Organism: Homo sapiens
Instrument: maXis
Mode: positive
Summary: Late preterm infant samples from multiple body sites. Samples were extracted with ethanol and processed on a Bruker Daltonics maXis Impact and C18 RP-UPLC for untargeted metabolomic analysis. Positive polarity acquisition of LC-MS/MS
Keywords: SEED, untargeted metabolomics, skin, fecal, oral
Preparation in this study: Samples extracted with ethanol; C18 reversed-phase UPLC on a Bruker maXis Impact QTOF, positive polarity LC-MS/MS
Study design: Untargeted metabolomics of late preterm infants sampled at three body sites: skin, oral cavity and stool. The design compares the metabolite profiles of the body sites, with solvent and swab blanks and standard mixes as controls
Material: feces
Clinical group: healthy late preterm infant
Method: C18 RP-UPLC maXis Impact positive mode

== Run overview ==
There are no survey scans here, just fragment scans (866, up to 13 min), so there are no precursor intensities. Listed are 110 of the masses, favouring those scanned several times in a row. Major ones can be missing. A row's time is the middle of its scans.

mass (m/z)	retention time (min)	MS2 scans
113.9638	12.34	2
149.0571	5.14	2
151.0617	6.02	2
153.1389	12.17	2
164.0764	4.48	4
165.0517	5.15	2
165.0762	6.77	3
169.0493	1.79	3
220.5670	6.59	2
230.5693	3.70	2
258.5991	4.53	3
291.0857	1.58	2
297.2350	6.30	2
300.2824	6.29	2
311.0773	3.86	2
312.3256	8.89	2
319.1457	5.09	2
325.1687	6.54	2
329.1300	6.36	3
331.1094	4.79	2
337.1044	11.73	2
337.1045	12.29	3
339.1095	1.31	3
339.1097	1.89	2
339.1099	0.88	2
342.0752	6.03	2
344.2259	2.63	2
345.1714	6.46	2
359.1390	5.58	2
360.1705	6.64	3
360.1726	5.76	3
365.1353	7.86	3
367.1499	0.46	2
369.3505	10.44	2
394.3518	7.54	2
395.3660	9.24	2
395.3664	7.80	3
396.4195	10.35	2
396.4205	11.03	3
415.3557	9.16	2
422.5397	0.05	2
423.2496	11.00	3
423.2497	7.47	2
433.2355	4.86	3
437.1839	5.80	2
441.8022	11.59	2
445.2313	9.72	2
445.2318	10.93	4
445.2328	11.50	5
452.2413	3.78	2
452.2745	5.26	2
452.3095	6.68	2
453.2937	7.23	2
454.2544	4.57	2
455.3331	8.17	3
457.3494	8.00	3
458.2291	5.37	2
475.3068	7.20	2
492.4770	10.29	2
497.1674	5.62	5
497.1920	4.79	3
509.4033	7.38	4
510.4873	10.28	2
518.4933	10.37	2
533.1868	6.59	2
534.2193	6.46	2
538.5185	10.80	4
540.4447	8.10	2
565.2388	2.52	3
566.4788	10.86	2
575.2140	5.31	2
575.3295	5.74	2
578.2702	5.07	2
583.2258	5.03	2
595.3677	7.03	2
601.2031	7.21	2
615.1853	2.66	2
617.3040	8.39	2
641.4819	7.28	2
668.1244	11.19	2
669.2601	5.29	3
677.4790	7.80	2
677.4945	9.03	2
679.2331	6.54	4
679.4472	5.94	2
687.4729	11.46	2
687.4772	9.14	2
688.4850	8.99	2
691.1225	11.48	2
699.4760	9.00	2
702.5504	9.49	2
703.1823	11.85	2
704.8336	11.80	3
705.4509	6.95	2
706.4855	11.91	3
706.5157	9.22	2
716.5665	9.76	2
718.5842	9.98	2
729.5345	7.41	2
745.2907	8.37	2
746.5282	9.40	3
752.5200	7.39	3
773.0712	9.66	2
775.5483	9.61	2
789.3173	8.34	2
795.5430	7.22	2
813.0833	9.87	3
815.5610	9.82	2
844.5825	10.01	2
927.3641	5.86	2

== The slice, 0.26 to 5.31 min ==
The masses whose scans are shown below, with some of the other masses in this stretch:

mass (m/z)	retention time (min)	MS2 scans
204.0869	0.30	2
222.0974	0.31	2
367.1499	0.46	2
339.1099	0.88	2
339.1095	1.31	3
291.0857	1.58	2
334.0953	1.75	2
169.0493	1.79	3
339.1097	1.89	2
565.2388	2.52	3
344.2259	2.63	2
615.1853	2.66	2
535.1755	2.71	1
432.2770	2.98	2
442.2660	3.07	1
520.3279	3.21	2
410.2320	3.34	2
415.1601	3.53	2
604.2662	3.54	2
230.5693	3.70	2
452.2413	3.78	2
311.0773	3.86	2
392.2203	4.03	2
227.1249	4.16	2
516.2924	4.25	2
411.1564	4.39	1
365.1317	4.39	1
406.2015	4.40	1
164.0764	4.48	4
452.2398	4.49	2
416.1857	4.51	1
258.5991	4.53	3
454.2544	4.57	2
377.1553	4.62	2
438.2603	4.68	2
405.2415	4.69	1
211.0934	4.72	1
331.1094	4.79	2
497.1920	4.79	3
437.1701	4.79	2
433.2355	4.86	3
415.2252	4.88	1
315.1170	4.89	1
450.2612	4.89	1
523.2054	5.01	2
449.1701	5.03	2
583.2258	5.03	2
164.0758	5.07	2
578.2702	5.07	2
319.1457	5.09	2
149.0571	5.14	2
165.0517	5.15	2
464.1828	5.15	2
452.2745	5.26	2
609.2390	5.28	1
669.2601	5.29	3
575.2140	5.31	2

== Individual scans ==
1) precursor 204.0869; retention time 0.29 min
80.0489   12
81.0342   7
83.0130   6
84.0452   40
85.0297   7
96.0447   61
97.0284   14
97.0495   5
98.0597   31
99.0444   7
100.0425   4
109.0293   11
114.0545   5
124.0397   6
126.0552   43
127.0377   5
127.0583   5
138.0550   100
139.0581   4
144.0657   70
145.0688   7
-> Composition C8H14NO5+; not identified further. Confidence 0.92. Class: Organooxygen compounds.
Structure candidates for C8H15NO6 [M+H-H2O]+, most likely first: 0.06 N-acetylglucosamine, CC(=O)NC1C(O)OC(CO)C(O)C1O; 0.04 N-Acetyl-D-Mannosamine, CC(=O)NC(C=O)C(O)C(O)C(O)CO; 0.90 something else
Annotated peaks: 80.0489 = C5H6N+ (C3H8O5 lost); 81.0342 = C5H5O+ (C3H9NO4 lost); 83.0130 = C4H3O2+ (C4H11NO3 lost); 84.0452 = C4H6NO+ (C4H8O4 lost); 85.0297 = C4H5O2+ (C4H9NO3 lost); 96.0447 = C5H6NO+ (C3H8O4 lost); 97.0284 = C5H5O2+ (C3H9NO3 lost); 98.0597 = C5H8NO+ (C3H6O4 lost); 99.0444 = C5H7O2+ (C3H7NO3 lost); 109.0293 = C6H5O2+; 114.0545 = C5H8NO2+ (C3H6O3 lost); 124.0397 = C6H6NO2+; 126.0552 = C6H8NO2+ (C2H6O3 lost); 127.0377 = C6H7O3+ (C2H7NO2 lost); 138.0550 = C7H8NO2+; 144.0657 = C6H10NO3+ (C2H4O2 lost)

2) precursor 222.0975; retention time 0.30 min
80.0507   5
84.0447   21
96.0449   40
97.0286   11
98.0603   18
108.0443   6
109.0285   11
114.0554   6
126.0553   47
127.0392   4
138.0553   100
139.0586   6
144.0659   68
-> C8H16NO6+; most likely C8H15NO6 as [M+H]+. No structure assigned. Confidence 0.98. Class: Organooxygen compounds.
Structure candidates for C8H15NO6 [M+H]+, most likely first: 0.38 N-acetylglucosamine, CC(=O)NC1C(O)OC(CO)C(O)C1O; 0.11 N-Acetyl-D-Mannosamine, CC(=O)NC(C=O)C(O)C(O)C(O)CO; 0.04 CC(=O)NC(C(=O)C(O)CO)C(O)CO; 0.47 something else
Annotated peaks: 80.0507 = C5H6N+; 84.0447 = C4H6NO+ (C4H10O5 lost); 96.0449 = C5H6NO+; 97.0286 = C5H5O2+; 98.0603 = C5H8NO+ (C3H8O5 lost); 108.0443 = C6H6NO+; 109.0285 = C6H5O2+; 114.0554 = C5H8NO2+ (C3H8O4 lost); 126.0553 = C6H8NO2+; 127.0392 = C6H7O3+; 138.0553 = C7H8NO2+; 144.0659 = C6H10NO3+ (C2H6O3 lost)

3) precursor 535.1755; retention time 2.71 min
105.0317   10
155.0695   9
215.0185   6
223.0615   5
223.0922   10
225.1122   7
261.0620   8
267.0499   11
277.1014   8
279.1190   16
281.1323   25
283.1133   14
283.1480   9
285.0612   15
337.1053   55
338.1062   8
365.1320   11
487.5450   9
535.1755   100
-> Ranked ion formulas (unconfirmed): C21H31N2O14+ 0.14.

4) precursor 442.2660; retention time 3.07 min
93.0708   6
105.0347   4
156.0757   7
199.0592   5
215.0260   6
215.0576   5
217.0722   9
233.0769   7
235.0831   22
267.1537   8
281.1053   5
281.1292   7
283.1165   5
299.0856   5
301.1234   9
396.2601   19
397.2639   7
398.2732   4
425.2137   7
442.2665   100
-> C20H36N5O6+; most likely C20H35N5O6 as [M+H]+. No structure assigned. A better scan would help confirm this. Confidence 0.73.
Structure candidates for C20H35N5O6 [M+H]+, most likely first: 0.09 CCC(C)C(NC(=O)C1CCCN1C(=O)C(NC(=O)C(N)CC(N)=O)C(C)C)C(=O)O (in silico); 0.05 CC(C)CC(NC(=O)C1CCCN1C(=O)C(NC(=O)C(N)CC(N)=O)C(C)C)C(=O)O (in silico); 0.86 something else
Annotated peaks: 93.0708 = C7H9+; 105.0347 = C7H5O+; 156.0757 = C6H10N3O2+; 233.0769 = C8H13N2O6+; 235.0831 = C10H11N4O3+; 267.1537 = C10H23N2O6+ (C10H13N3 lost); 281.1292 = C17H17N2O2+; 283.1165 = C14H19O6+ (C6H17N5 lost); 396.2601 = C19H34N5O4+ (CH2O2 lost); 398.2732 = C19H36N5O4+ (CO2 lost); 442.2665 = C20H36N5O6+ (precursor)

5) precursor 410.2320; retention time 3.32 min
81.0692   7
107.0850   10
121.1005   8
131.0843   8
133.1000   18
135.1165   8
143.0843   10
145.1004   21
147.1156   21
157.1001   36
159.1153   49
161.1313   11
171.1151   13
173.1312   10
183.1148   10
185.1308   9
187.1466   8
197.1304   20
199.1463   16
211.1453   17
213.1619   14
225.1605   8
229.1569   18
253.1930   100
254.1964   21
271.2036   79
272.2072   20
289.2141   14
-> Composition C22H36NO4S+; not identified further. Confidence 0.96. Class: Steroids and steroid derivatives.
Annotated peaks: 81.0692 = C6H9+; 107.0850 = C8H11+; 121.1005 = C9H13+; 131.0843 = C10H11+; 133.1000 = C10H13+; 135.1165 = C10H15+; 143.0843 = C11H11+; 145.1004 = C11H13+; 147.1156 = C11H15+; 157.1001 = C12H13+; 159.1153 = C12H15+; 161.1313 = C12H17+; 171.1151 = C13H15+; 173.1312 = C13H17+; 183.1148 = C14H15+; 185.1308 = C14H17+; 187.1466 = C14H19+; 197.1304 = C15H17+; 199.1463 = C15H19+; 213.1619 = C16H21+ (C6H15NO4S lost); 229.1569 = C16H21O+ (C6H15NO3S lost); 253.1930 = C19H25+; 271.2036 = C19H27O+ (C3H9NO3S lost); 289.2141 = C19H29O2+ (C3H7NO2S lost)

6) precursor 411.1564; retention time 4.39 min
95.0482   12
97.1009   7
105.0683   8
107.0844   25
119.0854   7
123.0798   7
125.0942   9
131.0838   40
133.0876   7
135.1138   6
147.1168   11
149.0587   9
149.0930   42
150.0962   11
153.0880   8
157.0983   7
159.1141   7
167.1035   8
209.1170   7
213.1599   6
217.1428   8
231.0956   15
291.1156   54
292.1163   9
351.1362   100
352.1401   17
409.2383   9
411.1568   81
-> C18H28NaO9+; most likely C18H28O9 as [M+Na]+. No structure assigned.

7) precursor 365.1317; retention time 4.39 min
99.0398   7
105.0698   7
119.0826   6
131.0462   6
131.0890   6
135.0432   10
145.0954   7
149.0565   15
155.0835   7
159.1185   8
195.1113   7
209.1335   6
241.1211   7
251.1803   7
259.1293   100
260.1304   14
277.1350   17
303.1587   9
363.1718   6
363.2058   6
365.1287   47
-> Tentative composition C20H22NaO5+. A better scan would help confirm this.

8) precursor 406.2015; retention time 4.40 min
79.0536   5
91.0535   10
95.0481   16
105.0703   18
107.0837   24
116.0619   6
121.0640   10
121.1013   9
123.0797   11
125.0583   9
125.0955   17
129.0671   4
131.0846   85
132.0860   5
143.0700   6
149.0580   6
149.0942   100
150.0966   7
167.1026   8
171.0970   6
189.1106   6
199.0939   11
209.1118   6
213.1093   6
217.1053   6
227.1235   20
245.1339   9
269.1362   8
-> Elutes with scan 6, and the two masses fit one molecule, C18H28O9, as [M+Na]+ there and [M+NH4]+ here. The ion is then C18H32NO9+.
Annotated peaks: 79.0536 = C6H7+; 91.0535 = C7H7+; 95.0481 = C6H7O+; 105.0703 = C8H9+; 107.0837 = C8H11+; 121.0640 = C8H9O+; 121.1013 = C9H13+; 123.0797 = C8H11O+; 125.0583 = C7H9O2+; 125.0955 = C8H13O+; 131.0846 = C10H11+; 143.0700 = C7H11O3+; 149.0580 = C9H9O2+; 149.0942 = C10H13O+; 189.1106 = C9H17O4+; 199.0939 = C10H15O4+; 213.1093 = C11H17O4+ (C7H15NO5 lost); 217.1053 = C10H17O5+ (C8H15NO4 lost); 269.1362 = C14H21O5+ (C4H11NO4 lost)

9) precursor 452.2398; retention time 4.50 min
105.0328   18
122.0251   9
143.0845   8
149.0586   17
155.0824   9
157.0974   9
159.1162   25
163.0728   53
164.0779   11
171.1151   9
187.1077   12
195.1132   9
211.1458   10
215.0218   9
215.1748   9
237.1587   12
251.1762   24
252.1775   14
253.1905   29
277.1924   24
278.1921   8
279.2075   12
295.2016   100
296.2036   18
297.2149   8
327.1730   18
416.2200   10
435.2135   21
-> Tentative composition C24H38NO5S+. A better scan would help confirm this.

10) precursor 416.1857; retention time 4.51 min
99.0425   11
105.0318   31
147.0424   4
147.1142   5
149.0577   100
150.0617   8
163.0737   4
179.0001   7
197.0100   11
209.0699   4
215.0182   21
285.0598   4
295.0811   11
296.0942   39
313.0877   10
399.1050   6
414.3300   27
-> Tentative composition C19H30NO9+. Confidence 0.73.
Annotated peaks: 99.0425 = C5H7O2+; 105.0318 = C7H5O+; 147.0424 = C9H7O2+; 149.0577 = C9H9O2+; 163.0737 = C10H11O2+; 215.0182 = C8H7O7+; 285.0598 = C12H13O8+ (C7H17NO lost); 296.0942 = C10H18NO9+ (C9H12 lost); 313.0877 = C14H17O8+ (C5H13NO lost)

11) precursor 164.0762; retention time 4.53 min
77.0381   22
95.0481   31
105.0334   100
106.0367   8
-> Composition C10H11O2+; not identified further. The selected precursor is its M+1 isotope peak. Confidence 0.90.

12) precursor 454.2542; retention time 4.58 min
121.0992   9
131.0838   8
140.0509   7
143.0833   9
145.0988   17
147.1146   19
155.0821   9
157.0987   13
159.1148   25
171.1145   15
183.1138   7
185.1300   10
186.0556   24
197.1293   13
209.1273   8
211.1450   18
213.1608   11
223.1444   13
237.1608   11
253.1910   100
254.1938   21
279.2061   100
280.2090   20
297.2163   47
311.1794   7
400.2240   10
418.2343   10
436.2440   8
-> Neutral losses: 2 H2O to 418.2343, 3 H2O to 400.2240.

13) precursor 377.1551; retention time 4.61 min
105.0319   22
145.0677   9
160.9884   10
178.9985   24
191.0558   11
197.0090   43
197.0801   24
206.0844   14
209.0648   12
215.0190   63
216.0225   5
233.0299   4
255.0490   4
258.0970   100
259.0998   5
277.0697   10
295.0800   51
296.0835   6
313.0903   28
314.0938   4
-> Ranked ion formulas (unconfirmed): C16H29N2O4S2+ 0.13.

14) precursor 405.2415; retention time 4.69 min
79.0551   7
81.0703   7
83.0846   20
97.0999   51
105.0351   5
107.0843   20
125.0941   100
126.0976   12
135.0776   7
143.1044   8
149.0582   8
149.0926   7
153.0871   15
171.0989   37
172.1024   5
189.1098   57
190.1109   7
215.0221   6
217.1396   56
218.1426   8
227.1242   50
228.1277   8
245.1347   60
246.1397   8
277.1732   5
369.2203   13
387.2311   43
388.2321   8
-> Neutral losses: H2O to 387.2311, 2 H2O to 369.2203. Fragments with one fitting formula: 97.0999 C7H13+, 83.0846 C6H11+, 81.0703 C6H9+, 79.0551 C6H7+.

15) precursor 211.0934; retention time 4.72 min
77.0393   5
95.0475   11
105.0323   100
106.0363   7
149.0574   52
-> [M+H]+ of C11H14O4, probably 2-(2-Hydroxyethoxy)ethyl benzoate, O=C(OCCOCCO)c1ccccc1. Confidence 0.75. Class: Benzene and substituted derivatives.
Structure candidates for C11H14O4 [M+H]+, most likely first: 0.75 2-(2-Hydroxyethoxy)ethyl benzoate, O=C(OCCOCCO)c1ccccc1; 0.25 something else
Annotated peaks: 77.0393 = C6H5+ phenyl; 95.0475 = C6H7O+ (C5H8O3 lost); 105.0323 = C7H5O+ benzoyl

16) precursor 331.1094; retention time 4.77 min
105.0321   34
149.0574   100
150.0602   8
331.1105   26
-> Ranked ion formulas (unconfirmed): C17H16FN2O4+ 0.82. Top candidate: [M+H]+ of C17H15FN2O4. If C17H16FN2O4+: assigned ions: 149.0574 C4H9N2O4+, 105.0321 C7H5O+.

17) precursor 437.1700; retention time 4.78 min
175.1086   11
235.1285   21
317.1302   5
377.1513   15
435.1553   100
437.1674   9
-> Neutral losses: C2H4O2 to 377.1513. Ranked ion formulas (unconfirmed): C24H25N2O6+ 0.14.

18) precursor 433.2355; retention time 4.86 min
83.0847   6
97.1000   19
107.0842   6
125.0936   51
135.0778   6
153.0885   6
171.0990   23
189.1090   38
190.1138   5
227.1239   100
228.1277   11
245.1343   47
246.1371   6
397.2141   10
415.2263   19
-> Neutral losses: H2O to 415.2263, 2 H2O to 397.2141. Fragments with one fitting formula: 97.1000 C7H13+, 83.0847 C6H11+.

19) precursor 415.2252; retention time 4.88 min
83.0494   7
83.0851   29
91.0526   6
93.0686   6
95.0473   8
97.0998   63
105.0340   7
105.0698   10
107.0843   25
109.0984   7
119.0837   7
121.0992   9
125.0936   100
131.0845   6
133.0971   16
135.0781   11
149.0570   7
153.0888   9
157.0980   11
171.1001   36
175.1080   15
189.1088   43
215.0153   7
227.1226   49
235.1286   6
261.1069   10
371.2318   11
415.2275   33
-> Fragments with one fitting formula: 97.0998 C7H13+, 83.0851 C6H11+.

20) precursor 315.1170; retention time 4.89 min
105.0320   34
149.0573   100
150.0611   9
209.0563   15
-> Ranked ion formulas (unconfirmed): C13H19N2O7+ 0.35.

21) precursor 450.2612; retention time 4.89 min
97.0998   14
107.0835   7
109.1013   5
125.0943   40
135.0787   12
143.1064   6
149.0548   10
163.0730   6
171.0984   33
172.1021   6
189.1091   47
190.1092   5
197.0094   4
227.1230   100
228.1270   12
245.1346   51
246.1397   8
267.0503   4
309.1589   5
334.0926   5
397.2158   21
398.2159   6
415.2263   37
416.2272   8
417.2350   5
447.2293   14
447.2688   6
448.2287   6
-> Neutral losses: H2O + NH3 to 415.2263. Fragments with one fitting formula: 97.0998 C7H13+.

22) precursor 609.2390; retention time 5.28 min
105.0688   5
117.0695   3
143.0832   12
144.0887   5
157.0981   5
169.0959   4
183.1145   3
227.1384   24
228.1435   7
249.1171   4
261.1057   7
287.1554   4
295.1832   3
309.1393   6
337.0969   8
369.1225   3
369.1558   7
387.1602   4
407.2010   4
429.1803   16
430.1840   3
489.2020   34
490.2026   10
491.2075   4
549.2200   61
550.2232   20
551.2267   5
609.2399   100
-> Formula only (level 4): ion C33H35F2N2O7+; adduct uncertain.
Annotated peaks: 105.0688 = C8H9+; 143.0832 = C6H11N2O2+; 157.0981 = C7H13N2O2+; 169.0959 = C8H13N2O2+; 549.2200 = C31H31F2N2O5+ (C2H4O2 lost); 609.2399 = C33H35F2N2O7+ (precursor)

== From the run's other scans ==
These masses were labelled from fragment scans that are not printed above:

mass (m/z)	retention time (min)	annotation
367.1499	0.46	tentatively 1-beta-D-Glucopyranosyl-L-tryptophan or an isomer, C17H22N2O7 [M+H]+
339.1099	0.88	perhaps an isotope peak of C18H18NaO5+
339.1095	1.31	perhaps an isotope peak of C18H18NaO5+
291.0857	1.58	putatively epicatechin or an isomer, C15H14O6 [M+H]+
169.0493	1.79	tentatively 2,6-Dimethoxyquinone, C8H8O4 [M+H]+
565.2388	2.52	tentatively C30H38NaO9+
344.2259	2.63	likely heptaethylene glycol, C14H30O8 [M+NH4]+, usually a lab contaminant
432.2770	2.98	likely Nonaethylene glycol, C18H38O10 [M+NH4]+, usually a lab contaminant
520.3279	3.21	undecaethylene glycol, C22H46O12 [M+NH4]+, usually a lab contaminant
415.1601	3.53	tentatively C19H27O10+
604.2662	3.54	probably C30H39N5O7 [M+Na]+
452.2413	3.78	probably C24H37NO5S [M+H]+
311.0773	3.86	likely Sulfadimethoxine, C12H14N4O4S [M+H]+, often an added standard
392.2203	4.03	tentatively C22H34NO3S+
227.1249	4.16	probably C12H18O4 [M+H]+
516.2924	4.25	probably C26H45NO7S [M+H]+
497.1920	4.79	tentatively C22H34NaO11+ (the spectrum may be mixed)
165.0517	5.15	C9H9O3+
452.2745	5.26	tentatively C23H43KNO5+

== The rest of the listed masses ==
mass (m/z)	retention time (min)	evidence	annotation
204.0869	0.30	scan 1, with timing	probably [M+H-H2O]+ of the molecule that gives 222.0974 (C8H15NO6)
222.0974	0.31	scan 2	probably C8H15NO6 [M+H]+
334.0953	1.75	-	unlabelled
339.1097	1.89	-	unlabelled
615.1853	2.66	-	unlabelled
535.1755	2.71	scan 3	unlabelled
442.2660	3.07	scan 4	probably C20H35N5O6 [M+H]+
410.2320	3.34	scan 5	C22H36NO4S+
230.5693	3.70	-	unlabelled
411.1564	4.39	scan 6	probably C18H28O9 [M+Na]+
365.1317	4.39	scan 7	tentatively C20H22NaO5+
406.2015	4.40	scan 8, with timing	probably [M+NH4]+ of the molecule that gives 411.1564 (C18H28O9)
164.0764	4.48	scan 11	perhaps an isotope peak of C10H11O2+
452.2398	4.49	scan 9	tentatively C24H38NO5S+
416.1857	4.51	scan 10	tentatively C19H30NO9+
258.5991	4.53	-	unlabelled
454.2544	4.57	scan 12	unlabelled
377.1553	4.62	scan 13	unlabelled
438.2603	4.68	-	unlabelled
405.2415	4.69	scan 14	unlabelled
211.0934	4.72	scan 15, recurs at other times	likely 2-(2-Hydroxyethoxy)ethyl benzoate, C11H14O4 [M+H]+, usually a lab contaminant (perhaps background, or a peak's tail)
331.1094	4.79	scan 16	unlabelled
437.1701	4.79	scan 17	unlabelled
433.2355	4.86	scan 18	unlabelled
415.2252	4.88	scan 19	unlabelled
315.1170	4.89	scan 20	unlabelled
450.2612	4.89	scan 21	unlabelled
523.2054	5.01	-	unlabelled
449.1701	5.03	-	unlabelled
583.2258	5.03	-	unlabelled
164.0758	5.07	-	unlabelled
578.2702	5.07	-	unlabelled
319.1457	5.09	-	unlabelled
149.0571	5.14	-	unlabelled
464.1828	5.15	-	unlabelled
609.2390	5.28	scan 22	C33H35F2N2O7+
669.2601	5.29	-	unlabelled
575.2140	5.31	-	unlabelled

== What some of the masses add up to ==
- At 0.31 min, 2 masses probably come from one molecule, C8H15NO6: 222.0974 [M+H]+ and 204.0869 [M+H-H2O]+.
- At 4.39 min, 2 masses probably come from one molecule, C18H28O9: 411.1564 [M+Na]+ and 406.2015 [M+NH4]+.